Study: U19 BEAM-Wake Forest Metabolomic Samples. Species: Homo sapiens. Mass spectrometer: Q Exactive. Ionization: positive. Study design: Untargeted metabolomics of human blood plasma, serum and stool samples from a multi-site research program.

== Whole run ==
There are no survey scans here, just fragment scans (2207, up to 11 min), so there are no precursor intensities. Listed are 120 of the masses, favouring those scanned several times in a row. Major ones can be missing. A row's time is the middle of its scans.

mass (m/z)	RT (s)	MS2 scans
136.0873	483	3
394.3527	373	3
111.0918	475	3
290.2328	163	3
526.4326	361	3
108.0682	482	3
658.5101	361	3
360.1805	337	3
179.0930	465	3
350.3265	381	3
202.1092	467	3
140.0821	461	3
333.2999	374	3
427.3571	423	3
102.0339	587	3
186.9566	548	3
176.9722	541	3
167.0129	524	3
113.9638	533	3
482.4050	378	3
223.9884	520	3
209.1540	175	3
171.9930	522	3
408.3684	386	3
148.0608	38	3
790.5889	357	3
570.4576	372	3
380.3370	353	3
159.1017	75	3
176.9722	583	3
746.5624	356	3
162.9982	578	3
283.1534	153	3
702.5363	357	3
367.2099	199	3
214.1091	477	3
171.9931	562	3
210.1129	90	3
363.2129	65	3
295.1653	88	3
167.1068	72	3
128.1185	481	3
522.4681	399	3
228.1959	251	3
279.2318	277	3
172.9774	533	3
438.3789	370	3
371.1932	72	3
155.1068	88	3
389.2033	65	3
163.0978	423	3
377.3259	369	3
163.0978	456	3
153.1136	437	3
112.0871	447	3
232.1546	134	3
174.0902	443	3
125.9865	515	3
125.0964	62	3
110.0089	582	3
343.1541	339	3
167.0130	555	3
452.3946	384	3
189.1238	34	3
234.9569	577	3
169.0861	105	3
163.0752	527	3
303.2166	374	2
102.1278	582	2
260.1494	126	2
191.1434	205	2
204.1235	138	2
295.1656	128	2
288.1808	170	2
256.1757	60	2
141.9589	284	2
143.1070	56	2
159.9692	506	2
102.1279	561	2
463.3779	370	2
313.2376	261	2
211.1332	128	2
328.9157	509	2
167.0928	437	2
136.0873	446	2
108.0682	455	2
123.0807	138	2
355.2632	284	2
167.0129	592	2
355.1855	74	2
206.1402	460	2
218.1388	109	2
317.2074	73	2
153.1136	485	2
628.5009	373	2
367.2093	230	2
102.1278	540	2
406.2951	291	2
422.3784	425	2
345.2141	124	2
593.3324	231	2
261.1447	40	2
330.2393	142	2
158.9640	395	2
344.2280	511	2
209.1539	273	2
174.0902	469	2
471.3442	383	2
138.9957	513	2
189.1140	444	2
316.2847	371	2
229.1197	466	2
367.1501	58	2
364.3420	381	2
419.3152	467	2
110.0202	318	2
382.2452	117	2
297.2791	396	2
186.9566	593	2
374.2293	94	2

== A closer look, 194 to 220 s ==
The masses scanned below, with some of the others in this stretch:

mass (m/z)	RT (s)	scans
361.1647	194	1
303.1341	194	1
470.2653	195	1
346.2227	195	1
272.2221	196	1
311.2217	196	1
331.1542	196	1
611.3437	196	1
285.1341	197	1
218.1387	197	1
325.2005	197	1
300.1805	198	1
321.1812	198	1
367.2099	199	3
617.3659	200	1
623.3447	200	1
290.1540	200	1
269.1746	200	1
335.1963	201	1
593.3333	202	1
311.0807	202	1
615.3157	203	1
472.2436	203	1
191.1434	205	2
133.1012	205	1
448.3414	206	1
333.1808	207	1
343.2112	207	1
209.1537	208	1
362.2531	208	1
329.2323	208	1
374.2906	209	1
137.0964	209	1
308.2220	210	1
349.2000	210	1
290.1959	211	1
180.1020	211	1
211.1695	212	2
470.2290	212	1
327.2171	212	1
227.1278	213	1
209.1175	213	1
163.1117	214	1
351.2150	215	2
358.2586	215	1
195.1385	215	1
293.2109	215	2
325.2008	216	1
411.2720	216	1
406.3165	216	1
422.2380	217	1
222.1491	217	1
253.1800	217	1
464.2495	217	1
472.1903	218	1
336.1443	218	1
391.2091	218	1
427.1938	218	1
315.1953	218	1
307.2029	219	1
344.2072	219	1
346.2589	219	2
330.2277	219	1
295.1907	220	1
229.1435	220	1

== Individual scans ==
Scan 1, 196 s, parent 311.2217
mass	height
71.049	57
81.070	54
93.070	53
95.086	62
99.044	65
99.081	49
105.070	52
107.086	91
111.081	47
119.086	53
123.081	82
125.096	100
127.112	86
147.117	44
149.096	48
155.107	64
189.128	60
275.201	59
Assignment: The ion is C18H31O4+. Confidence 1.00.
Peak formulas, by exact mass:
- 71.049 C4H7O+
- 81.070 C6H9+
- 93.070 C7H9+
- 95.086 C7H11+
- 99.044 C5H7O2+
- 99.081 C6H11O+
- 105.070 C8H9+
- 107.086 C8H11+
- 111.081 C7H11O+
- 119.086 C9H11+
- 123.081 C8H11O+
- 125.096 C8H13O+
- 127.112 C8H15O+
- 147.117 C11H15+
- 149.096 C10H13O+
- 155.107 C9H15O2+
- 275.201 C18H27O2+ loss of 2 H2O

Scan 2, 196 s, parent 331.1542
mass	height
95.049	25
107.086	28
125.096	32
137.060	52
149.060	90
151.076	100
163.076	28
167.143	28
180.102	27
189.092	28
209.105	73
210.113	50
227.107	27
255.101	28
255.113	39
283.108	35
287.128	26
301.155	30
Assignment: The ion is C19H23O5+. Confidence 1.00.
Peak formulas, by exact mass:
- 95.049 C6H7O+
- 107.086 C8H11+
- 125.096 C8H13O+
- 137.060 C8H9O2+
- 149.060 C9H9O2+
- 151.076 C9H11O2+
- 163.076 C10H11O2+
- 167.143 C11H19O+
- 189.092 C12H13O2+
- 227.107 C15H15O2+
- 255.101 C16H15O3+ loss of C3H8O2
- 287.128 C17H19O4+ loss of C2H4O

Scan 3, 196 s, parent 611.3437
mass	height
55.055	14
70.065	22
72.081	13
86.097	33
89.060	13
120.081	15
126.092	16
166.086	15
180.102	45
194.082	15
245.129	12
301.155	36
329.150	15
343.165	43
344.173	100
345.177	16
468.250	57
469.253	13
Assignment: Ion C33H47N4O7+, likely [M+H]+ of C33H46N4O7; structure open. Confidence 0.92. Class: Tetrapyrroles and derivatives.
Peak formulas, by exact mass:
- 55.055 C4H7+
- 70.065 C4H8N+
- 72.081 C4H10N+
- 86.097 C5H12N+
- 120.081 C8H10N+
- 126.092 C7H12NO+
- 166.086 C9H12NO2+
- 180.102 C10H14NO2+
- 194.082 C10H12NO3+
- 245.129 C14H17N2O2+
- 301.155 C17H21N2O3+
- 329.150 C18H21N2O4+
- 343.165 C19H23N2O4+
- 344.173 C19H24N2O4+•
- 468.250 C26H34N3O5+

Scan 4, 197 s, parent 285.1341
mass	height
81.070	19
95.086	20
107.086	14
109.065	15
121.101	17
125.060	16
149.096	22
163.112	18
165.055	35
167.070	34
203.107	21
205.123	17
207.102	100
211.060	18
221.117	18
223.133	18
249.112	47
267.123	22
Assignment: Ion C14H21O6+, likely [M+H]+ of C14H20O6; structure open. Confidence 0.96.
Peak formulas, by exact mass:
- 81.070 C6H9+
- 95.086 C7H11+
- 107.086 C8H11+
- 109.065 C7H9O+
- 121.101 C9H13+
- 125.060 C7H9O2+
- 149.096 C10H13O+
- 163.112 C11H15O+
- 165.055 C9H9O3+
- 167.070 C9H11O3+
- 203.107 C13H15O2+
- 205.123 C13H17O2+ loss of CH4O4
- 207.102 C12H15O3+ loss of C2H6O3
- 211.060 C10H11O5+ loss of C4H10O
- 221.117 C13H17O3+ loss of CH2O2 + H2O
- 223.133 C13H19O3+ loss of CH2O3
- 249.112 C14H17O4+ loss of 2 H2O
- 267.123 C14H19O5+ loss of H2O
Candidates for C14H20O6 [M+H]+, with the chance of each:
- Cc1c(CCCC(C)O)oc(CCC(=O)O)c1C(=O)O 0.20
- other 0.80

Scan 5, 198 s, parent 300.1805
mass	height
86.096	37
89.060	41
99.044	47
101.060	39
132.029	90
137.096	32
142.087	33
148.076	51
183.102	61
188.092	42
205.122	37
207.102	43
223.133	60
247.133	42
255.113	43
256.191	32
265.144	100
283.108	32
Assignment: The ion is C15H26NO5+. Confidence 1.00.
Peak formulas, by exact mass:
- 89.060 C4H9O2+
- 99.044 C5H7O2+
- 101.060 C5H9O2+
- 137.096 C9H13O+
- 183.102 C10H15O3+
- 188.092 C8H14NO4+
- 205.122 C13H17O2+
- 207.102 C12H15O3+
- 223.133 C13H19O3+ loss of C2H7NO2
- 247.133 C15H19O3+ loss of 2 H2O + NH3
- 256.191 C14H26NO3+ loss of CO2
- 265.144 C15H21O4+ loss of H2O + NH3

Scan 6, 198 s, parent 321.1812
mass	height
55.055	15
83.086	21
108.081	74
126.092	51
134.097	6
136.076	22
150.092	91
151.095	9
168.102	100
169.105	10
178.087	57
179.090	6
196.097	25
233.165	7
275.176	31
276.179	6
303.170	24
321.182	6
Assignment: The ion is C17H25N2O4+. Confidence 1.00.
Peak formulas, by exact mass:
- 55.055 C4H7+
- 83.086 C6H11+
- 108.081 C7H10N+
- 126.092 C7H12NO+
- 134.097 C9H12N+
- 136.076 C8H10NO+
- 150.092 C9H12NO+
- 168.102 C9H14NO2+
- 178.087 C10H12NO2+
- 196.097 C10H14NO3+
- 233.165 C14H21N2O+ loss of C3H4O3
- 275.176 C16H23N2O2+ loss of CH2O2
- 303.170 C17H23N2O3+ loss of H2O
- 321.182 precursor

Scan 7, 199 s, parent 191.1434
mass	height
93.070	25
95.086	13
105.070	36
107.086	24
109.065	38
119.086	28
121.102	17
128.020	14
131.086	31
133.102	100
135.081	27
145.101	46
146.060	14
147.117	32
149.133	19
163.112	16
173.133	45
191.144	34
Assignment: The ion is C13H19O+. Confidence 1.00.
Peak formulas, by exact mass:
- 93.070 C7H9+ loss of C6H10O
- 95.086 C7H11+ loss of C6H8O
- 105.070 C8H9+ loss of C5H10O
- 107.086 C8H11+ loss of C5H8O
- 109.065 C7H9O+ loss of C6H10
- 119.086 C9H11+ loss of C4H8O
- 121.102 C9H13+ loss of C4H6O
- 131.086 C10H11+ loss of C3H8O
- 133.102 C10H13+ loss of C3H6O
- 135.081 C9H11O+ loss of C4H8
- 145.101 C11H13+ loss of C2H6O
- 147.117 C11H15+ loss of C2H4O
- 149.133 C11H17+ loss of C2H2O
- 163.112 C11H15O+ loss of C2H4
- 173.133 C13H17+ loss of H2O
- 191.144 precursor

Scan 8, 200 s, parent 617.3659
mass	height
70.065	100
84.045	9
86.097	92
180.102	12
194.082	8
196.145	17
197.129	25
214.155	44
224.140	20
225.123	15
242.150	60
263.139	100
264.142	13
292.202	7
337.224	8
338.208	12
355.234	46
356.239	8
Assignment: Ion C31H49N6O7+, likely [M+H]+ of C31H48N6O7; structure open. Confidence 0.93. Class: Polypeptides.
Peak formulas, by exact mass:
- 70.065 C4H8N+
- 84.045 C4H6NO+
- 86.097 C5H12N+
- 180.102 C10H14NO2+
- 194.082 C10H12NO3+
- 196.145 C10H18N3O+
- 197.129 C10H17N2O2+
- 214.155 C10H20N3O2+
- 224.140 C11H18N3O2+
- 225.123 C11H17N2O3+
- 242.150 C11H20N3O3+
- 263.139 C14H19N2O3+
- 292.202 C16H26N3O2+
- 337.224 C17H29N4O3+
- 338.208 C17H28N3O4+
- 355.234 C17H31N4O4+

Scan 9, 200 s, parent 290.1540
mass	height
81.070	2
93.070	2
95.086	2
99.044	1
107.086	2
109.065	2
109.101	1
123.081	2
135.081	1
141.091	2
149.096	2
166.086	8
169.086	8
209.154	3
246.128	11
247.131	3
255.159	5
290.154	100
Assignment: Ion formula probably C20H20NO+. This ion alone may not settle the call. Confidence 0.50.
Peak formulas, by exact mass:
- 81.070 C6H9+
- 93.070 C7H9+
- 95.086 C7H11+
- 107.086 C8H11+
- 109.065 C7H9O+
- 109.101 C8H13+
- 123.081 C8H11O+
- 135.081 C9H11O+
- 149.096 C10H13O+
- 246.128 C18H16N+ loss of C2H4O
- 290.154 precursor

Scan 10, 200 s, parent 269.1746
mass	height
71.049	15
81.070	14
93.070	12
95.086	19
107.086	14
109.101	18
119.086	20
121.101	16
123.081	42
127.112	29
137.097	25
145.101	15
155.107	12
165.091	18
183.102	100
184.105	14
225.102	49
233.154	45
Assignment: The ion is C15H25O4+. Confidence 1.00.
Peak formulas, by exact mass:
- 71.049 C4H7O+
- 81.070 C6H9+
- 93.070 C7H9+
- 95.086 C7H11+
- 107.086 C8H11+
- 109.101 C8H13+
- 119.086 C9H11+
- 121.101 C9H13+
- 123.081 C8H11O+
- 127.112 C8H15O+
- 137.097 C9H13O+
- 145.101 C11H13+
- 155.107 C9H15O2+
- 165.091 C10H13O2+
- 183.102 C10H15O3+ loss of C5H10O
- 233.154 C15H21O2+ loss of 2 H2O

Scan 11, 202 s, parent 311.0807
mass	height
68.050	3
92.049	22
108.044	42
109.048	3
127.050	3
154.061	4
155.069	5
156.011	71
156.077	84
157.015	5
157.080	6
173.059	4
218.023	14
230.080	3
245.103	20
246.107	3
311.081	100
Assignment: C12H14N4O4S, seen as [M+H]+. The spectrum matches Sulfadimethoxine, COc1cc(NS(=O)(=O)c2ccc(N)cc2)nc(OC)n1 (MSI level 2). Could also be Sulfadoxine (COc1ncnc(NS(=O)(=O)c2ccc(N)cc2)c1OC). Class: Benzenoids > Benzene and substituted derivatives.
Peak formulas, by exact mass:
- 92.049 C6H6N+
- 108.044 C6H6NO+
- 127.050 C5H7N2O2+
- 154.061 C6H8N3O2+
- 156.011 C6H6NO2S+
- 156.077 C6H10N3O2+
- 218.023 C6H8N3O4S+ loss of C6H7N
- 245.103 C12H13N4O2+ loss of H2O2S
- 311.081 precursor

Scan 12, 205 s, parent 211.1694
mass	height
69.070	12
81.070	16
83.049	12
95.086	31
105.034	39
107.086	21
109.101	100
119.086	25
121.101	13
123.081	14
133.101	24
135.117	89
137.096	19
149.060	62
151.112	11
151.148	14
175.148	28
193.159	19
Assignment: Ion C13H23O2+, likely [M+H]+ of C13H22O2; structure open. Confidence 0.98.
Peak formulas, by exact mass:
- 69.070 C5H9+
- 81.070 C6H9+
- 83.049 C5H7O+
- 95.086 C7H11+
- 107.086 C8H11+
- 109.101 C8H13+
- 121.101 C9H13+ loss of C4H10O2
- 123.081 C8H11O+ loss of C5H12O
- 133.101 C10H13+
- 135.117 C10H15+ loss of C3H8O2
- 137.096 C9H13O+ loss of C4H10O
- 151.112 C10H15O+ loss of C3H8O
- 151.148 C11H19+ loss of C2H4O2
- 175.148 C13H19+ loss of 2 H2O
- 193.159 C13H21O+ loss of H2O

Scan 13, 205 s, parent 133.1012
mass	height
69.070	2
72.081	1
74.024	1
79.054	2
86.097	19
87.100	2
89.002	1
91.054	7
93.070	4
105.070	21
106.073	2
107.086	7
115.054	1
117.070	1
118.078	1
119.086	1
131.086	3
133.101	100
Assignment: Neutral losses: C2H4 to 105.070, C3H6 to 91.054. Small ions: 131.086 C10H11+, 107.086 C8H11+, 105.070 C8H9+, 93.070 C7H9+, 91.054 C7H7+, 79.054 C6H7+.

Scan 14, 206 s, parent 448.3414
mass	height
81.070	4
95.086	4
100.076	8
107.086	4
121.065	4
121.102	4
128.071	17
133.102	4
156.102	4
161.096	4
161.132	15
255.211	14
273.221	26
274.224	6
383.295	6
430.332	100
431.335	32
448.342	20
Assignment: The ion is C27H46NO4+. Confidence 1.00. Class: Steroids and steroid derivatives.
Peak formulas, by exact mass:
- 81.070 C6H9+
- 95.086 C7H11+
- 100.076 C5H10NO+
- 107.086 C8H11+
- 128.071 C6H10NO2+
- 133.102 C10H13+
- 156.102 C8H14NO2+
- 161.096 C11H13O+
- 161.132 C12H17+
- 255.211 C19H27+
- 273.221 C19H29O+
- 383.295 C26H39O2+
- 430.332 C27H44NO3+ loss of H2O
- 448.342 precursor

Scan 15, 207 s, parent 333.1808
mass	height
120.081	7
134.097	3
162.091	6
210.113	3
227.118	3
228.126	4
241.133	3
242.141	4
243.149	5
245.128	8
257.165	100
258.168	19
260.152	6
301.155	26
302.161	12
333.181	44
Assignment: Ion C18H25N2O4+, likely [M+H]+ of C18H24N2O4; structure open. Confidence 0.98.
Peak formulas, by exact mass:
- 120.081 C8H10N+
- 162.091 C10H12NO+
- 243.149 C15H19N2O+ loss of C3H6O3
- 245.128 C14H17N2O2+ loss of C4H8O2
- 257.165 C16H21N2O+ loss of C2H4O3
- 301.155 C17H21N2O3+ loss of CH4O
- 333.181 precursor

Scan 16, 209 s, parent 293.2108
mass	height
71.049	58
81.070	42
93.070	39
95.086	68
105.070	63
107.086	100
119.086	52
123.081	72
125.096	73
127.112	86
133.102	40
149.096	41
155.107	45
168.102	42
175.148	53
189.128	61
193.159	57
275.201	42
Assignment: The ion is C18H29O3+. Confidence 1.00.
Peak formulas, by exact mass:
- 71.049 C4H7O+
- 81.070 C6H9+
- 93.070 C7H9+
- 95.086 C7H11+
- 105.070 C8H9+
- 107.086 C8H11+
- 119.086 C9H11+
- 123.081 C8H11O+
- 125.096 C8H13O+
- 127.112 C8H15O+
- 133.102 C10H13+
- 149.096 C10H13O+
- 155.107 C9H15O2+
- 175.148 C13H19+
- 189.128 C13H17O+
- 193.159 C13H21O+
- 275.201 C18H27O2+ loss of H2O

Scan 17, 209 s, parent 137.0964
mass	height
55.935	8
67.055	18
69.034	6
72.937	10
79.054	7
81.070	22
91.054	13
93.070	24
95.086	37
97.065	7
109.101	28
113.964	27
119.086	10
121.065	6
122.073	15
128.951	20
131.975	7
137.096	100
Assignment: The ion is C9H13O+. Confidence 1.00.
Peak formulas, by exact mass:
- 67.055 C5H7+ loss of C4H6O
- 69.034 C4H5O+ loss of C5H8
- 79.054 C6H7+ loss of C3H6O
- 81.070 C6H9+ loss of C3H4O
- 91.054 C7H7+ loss of C2H6O
- 93.070 C7H9+ loss of C2H4O
- 95.086 C7H11+ loss of C2H2O
- 97.065 C6H9O+ loss of C3H4
- 109.101 C8H13+ loss of CO
- 119.086 C9H11+ loss of H2O
- 121.065 C8H9O+ loss of CH4
- 122.073 C8H10O+•
- 137.096 precursor

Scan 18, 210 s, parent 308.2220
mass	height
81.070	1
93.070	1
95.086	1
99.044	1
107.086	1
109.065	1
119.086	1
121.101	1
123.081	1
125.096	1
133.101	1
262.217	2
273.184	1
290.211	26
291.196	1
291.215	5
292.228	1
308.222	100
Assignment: The ion is C18H30NO3+. Confidence 1.00.
Peak formulas, by exact mass:
- 99.044 C5H7O2+
- 107.086 C8H11+
- 123.081 C8H11O+
- 125.096 C8H13O+
- 262.217 C17H28NO+ loss of CH2O2
- 290.211 C18H28NO2+ loss of H2O
- 291.196 C18H27O3+ loss of NH3
- 308.222 precursor

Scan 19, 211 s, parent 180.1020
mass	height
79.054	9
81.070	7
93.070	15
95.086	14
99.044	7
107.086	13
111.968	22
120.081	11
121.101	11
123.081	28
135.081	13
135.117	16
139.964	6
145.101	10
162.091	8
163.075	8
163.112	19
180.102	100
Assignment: The ion is C10H14NO2+. Confidence 0.99.
Peak formulas, by exact mass:
- 79.054 C6H7+
- 81.070 C6H9+ loss of C4H5NO2
- 93.070 C7H9+ loss of C3H5NO2
- 95.086 C7H11+ loss of C3H3NO2
- 99.044 C5H7O2+ loss of C5H7N
- 107.086 C8H11+ loss of C2H3NO2
- 120.081 C8H10N+ loss of C2H4O2
- 121.101 C9H13+ loss of CHNO2
- 123.081 C8H11O+ loss of C2H3NO
- 135.081 C9H11O+ loss of CH3NO
- 162.091 C10H12NO+ loss of H2O
- 163.075 C10H11O2+ loss of NH3
- 180.102 precursor

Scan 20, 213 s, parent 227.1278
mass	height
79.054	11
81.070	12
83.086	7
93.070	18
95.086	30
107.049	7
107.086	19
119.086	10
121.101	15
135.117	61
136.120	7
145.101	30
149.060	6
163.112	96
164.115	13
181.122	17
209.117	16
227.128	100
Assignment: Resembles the [M+H]+ spectrum of Dodecanedioic acid (O=C(O)CCCCCCCCCCC(=O)O, m/z 231.1591); the precursor differs by -H4. Likely C12H18O4, observed as [M+H]+. Treat the relationship as a lead only.
Peak formulas, by exact mass:
- 79.054 C6H7+
- 81.070 C6H9+
- 83.086 C6H11+
- 93.070 C7H9+
- 95.086 C7H11+
- 107.049 C7H7O+
- 107.086 C8H11+
- 119.086 C9H11+
- 121.101 C9H13+
- 135.117 C10H15+ loss of C2H4O4
- 145.101 C11H13+
- 163.112 C11H15O+ loss of CH2O2 + H2O
- 181.122 C11H17O2+ loss of CH2O2
- 209.117 C12H17O3+ loss of H2O
- 227.128 precursor

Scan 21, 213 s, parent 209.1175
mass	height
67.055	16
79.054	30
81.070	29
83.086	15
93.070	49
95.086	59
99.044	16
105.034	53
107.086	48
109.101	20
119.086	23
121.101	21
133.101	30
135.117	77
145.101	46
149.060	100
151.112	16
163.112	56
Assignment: Comes out with scan 20, and together they fit one molecule, C12H18O4, as [M+H]+ there and [M+H-H2O]+ here. The ion is then C12H17O3+.
Peak formulas, by exact mass:
- 67.055 C5H7+
- 79.054 C6H7+
- 81.070 C6H9+
- 83.086 C6H11+
- 93.070 C7H9+
- 95.086 C7H11+
- 99.044 C5H7O2+
- 105.034 C7H5O+
- 107.086 C8H11+
- 109.101 C8H13+
- 119.086 C9H11+ loss of C3H6O3
- 121.101 C9H13+ loss of C3H4O3
- 133.101 C10H13+ loss of C2H4O3
- 135.117 C10H15+ loss of C2H2O3
- 145.101 C11H13+ loss of CH2O2 + H2O
- 149.060 C9H9O2+ loss of C3H8O
- 151.112 C10H15O+ loss of C2H2O2
- 163.112 C11H15O+ loss of CH2O2

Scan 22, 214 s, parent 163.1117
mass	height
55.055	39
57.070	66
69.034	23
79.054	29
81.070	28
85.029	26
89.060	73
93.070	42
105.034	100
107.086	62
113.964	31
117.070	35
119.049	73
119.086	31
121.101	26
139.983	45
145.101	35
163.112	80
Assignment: The ion is C11H15O+. Confidence 1.00.
Peak formulas, by exact mass:
- 55.055 C4H7+
- 57.070 C4H9+
- 69.034 C4H5O+ loss of C7H10
- 79.054 C6H7+ loss of C5H8O
- 81.070 C6H9+ loss of C5H6O
- 93.070 C7H9+ loss of C4H6O
- 105.034 C7H5O+ loss of C4H10
- 107.086 C8H11+ loss of C3H4O
- 117.070 C9H9+ loss of C2H6O
- 119.049 C8H7O+ loss of C3H8
- 119.086 C9H11+ loss of C2H4O
- 121.101 C9H13+ loss of C2H2O
- 145.101 C11H13+ loss of H2O
- 163.112 precursor

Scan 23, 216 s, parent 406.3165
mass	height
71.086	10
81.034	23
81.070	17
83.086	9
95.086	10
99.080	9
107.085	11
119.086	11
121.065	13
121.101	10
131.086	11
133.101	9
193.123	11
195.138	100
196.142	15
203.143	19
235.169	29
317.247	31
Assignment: Ion C21H44NO6+, likely [M+NH4]+ of C21H40O6; structure open. Confidence 0.93.
Peak formulas, by exact mass:
- 71.086 C5H11+
- 81.034 C5H5O+
- 81.070 C6H9+
- 83.086 C6H11+
- 95.086 C7H11+
- 99.080 C6H11O+
- 107.085 C8H11+
- 119.086 C9H11+
- 121.065 C8H9O+
- 121.101 C9H13+
- 131.086 C10H11+
- 133.101 C10H13+
- 193.123 C12H17O2+
- 195.138 C12H19O2+
- 203.143 C14H19O+
- 317.247 C21H33O2+

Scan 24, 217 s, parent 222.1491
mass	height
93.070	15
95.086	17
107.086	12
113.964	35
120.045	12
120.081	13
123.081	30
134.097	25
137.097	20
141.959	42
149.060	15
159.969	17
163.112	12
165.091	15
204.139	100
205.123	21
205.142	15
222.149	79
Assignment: The ion is C13H20NO2+. Confidence 0.94.
Peak formulas, by exact mass:
- 93.070 C7H9+
- 95.086 C7H11+
- 107.086 C8H11+
- 120.045 C7H6NO+
- 120.081 C8H10N+
- 123.081 C8H11O+ loss of C5H9NO
- 134.097 C9H12N+ loss of C4H8O2
- 137.097 C9H13O+ loss of C4H7NO
- 149.060 C9H9O2+ loss of C4H11N
- 163.112 C11H15O+ loss of C2H5NO
- 165.091 C10H13O2+ loss of C3H7N
- 204.139 C13H18NO+ loss of H2O
- 205.123 C13H17O2+ loss of NH3
- 222.149 precursor

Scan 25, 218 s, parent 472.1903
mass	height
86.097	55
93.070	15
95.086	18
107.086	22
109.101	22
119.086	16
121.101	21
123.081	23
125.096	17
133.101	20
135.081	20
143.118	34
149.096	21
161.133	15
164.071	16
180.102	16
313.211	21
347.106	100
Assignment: Small ions: 161.133 C12H17+, 149.096 C10H13O+, 143.118 C7H15N2O+, 135.081 C9H11O+, 133.101 C10H13+, 125.096 C8H13O+, 123.081 C8H11O+, 121.101 C9H13+, 119.086 C9H11+, 109.101 C8H13+, 107.086 C8H11+, 95.086 C7H11+, 93.070 C7H9+, 86.097 C5H12N+. Tentative formulas, best first: C24H30N3O5S+, score 0.16.

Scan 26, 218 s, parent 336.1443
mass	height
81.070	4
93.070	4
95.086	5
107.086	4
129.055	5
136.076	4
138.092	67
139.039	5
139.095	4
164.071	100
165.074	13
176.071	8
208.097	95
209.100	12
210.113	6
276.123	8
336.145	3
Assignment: The ion is C17H22NO6+. Confidence 0.94.
Peak formulas, by exact mass:
- 93.070 C7H9+
- 95.086 C7H11+
- 129.055 C6H9O3+
- 138.092 C8H12NO+
- 139.039 C7H7O3+
- 164.071 C9H10NO2+
- 176.071 C10H10NO2+
- 208.097 C11H14NO3+
- 210.113 C11H16NO3+
- 276.123 C15H18NO4+ loss of C2H4O2
- 336.145 precursor

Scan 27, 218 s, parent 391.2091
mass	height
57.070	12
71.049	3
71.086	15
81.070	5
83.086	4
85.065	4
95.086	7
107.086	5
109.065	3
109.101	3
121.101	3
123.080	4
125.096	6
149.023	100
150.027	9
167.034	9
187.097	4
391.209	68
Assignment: Ion formula probably C20H32NaO6+. Confidence 0.67.
Peak formulas, by exact mass:
- 57.070 C4H9+
- 71.086 C5H11+
- 81.070 C6H9+
- 83.086 C6H11+
- 95.086 C7H11+
- 107.086 C8H11+
- 125.096 C8H13O+
- 149.023 C8H5O3+
- 167.034 C8H7O4+
- 187.097 C9H15O4+
- 391.209 precursor

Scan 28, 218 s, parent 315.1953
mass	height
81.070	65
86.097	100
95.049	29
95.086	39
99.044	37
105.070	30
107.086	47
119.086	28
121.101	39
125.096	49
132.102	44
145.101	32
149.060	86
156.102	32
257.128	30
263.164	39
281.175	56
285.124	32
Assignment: Small ions: 145.101 C11H13+, 125.096 C8H13O+, 121.101 C9H13+, 119.086 C9H11+, 107.086 C8H11+, 105.070 C8H9+, 99.044 C5H7O2+, 95.086 C7H11+, 95.049 C6H7O+, 86.097 C5H12N+, 81.070 C6H9+.

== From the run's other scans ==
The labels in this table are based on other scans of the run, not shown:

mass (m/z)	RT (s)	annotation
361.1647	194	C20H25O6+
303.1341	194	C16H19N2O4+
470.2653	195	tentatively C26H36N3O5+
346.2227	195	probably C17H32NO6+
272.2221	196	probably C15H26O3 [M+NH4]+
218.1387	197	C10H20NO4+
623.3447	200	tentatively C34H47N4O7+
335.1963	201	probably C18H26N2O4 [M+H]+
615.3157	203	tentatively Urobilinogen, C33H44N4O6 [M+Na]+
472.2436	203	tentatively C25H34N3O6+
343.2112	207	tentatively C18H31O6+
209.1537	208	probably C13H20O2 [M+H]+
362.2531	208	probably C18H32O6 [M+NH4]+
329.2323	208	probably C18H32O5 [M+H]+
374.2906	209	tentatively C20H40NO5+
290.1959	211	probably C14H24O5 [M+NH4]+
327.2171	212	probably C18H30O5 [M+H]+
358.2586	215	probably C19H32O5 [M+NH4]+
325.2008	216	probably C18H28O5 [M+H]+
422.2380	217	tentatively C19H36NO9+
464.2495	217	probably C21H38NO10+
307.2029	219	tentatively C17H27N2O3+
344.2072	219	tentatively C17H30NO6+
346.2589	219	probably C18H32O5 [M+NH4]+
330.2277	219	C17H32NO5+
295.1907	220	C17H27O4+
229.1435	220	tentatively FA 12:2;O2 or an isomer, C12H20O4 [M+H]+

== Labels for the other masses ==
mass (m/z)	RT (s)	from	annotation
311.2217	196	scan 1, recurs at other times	C18H31O4+ (perhaps background, or a peak's tail)
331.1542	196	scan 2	C19H23O5+
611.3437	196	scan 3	probably C33H46N4O7 [M+H]+
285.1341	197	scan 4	probably C14H20O6 [M+H]+
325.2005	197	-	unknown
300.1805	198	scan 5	C15H26NO5+
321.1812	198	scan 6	C17H25N2O4+
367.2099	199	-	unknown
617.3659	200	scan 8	probably C31H48N6O7 [M+H]+
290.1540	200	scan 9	tentatively C20H20NO+
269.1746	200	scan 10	C15H25O4+
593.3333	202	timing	probably [M+H]+ of the molecule that gives 615.3157 (tentatively Urobilinogen)
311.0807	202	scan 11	putatively Sulfadimethoxine or an isomer, C12H14N4O4S [M+H]+, often an added standard
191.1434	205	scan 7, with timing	probably [M+H-H2O]+ of the molecule that gives 209.1537 (C13H20O2)
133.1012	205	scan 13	unknown
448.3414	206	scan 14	C27H46NO4+
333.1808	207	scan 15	probably C18H24N2O4 [M+H]+
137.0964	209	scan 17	C9H13O+
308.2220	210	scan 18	C18H30NO3+
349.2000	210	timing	probably [M+Na]+ of the molecule that gives 327.2171 (C18H30O5)
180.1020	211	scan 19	C10H14NO2+
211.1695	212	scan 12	probably C13H22O2 [M+H]+
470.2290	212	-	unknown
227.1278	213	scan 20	probably C12H18O4 [M+H]+
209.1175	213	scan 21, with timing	probably [M+H-H2O]+ of the molecule that gives 227.1278 (C12H18O4)
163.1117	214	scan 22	C11H15O+
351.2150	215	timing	probably [M+Na]+ of the molecule that gives 346.2589 (C18H32O5)
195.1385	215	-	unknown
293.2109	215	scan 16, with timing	probably [M+H-2H2O]+ of the molecule that gives 346.2589 (C18H32O5)
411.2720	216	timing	probably [M+Na]+ of the molecule that gives 406.3165 (C21H40O6)
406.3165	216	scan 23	probably C21H40O6 [M+NH4]+
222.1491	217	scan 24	C13H20NO2+
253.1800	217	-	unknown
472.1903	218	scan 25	unknown
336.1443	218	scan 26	C17H22NO6+
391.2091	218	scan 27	tentatively C20H32NaO6+
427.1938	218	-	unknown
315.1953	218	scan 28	unknown

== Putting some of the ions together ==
- At 203 s, 2 masses probably come from one molecule, tentatively Urobilinogen (C33H44N4O6): 615.3157 [M+Na]+ and 593.3333 [M+H]+.
- At 208 s, 2 masses probably come from one molecule, C13H20O2: 209.1537 [M+H]+ and 191.1434 [M+H-H2O]+.
- At 212 s, 2 masses probably come from one molecule, C18H30O5: 327.2171 [M+H]+ and 349.2000 [M+Na]+.
- At 213 s, 2 masses probably come from one molecule, C12H18O4: 227.1278 [M+H]+ and 209.1175 [M+H-H2O]+.
- At 216 s, 2 masses probably come from one molecule, C21H40O6: 406.3165 [M+NH4]+ and 411.2720 [M+Na]+.
- At 219 s, 3 masses probably come from one molecule, C18H32O5: 346.2589 [M+NH4]+, 351.2150 [M+Na]+ and 293.2109 [M+H-2H2O]+.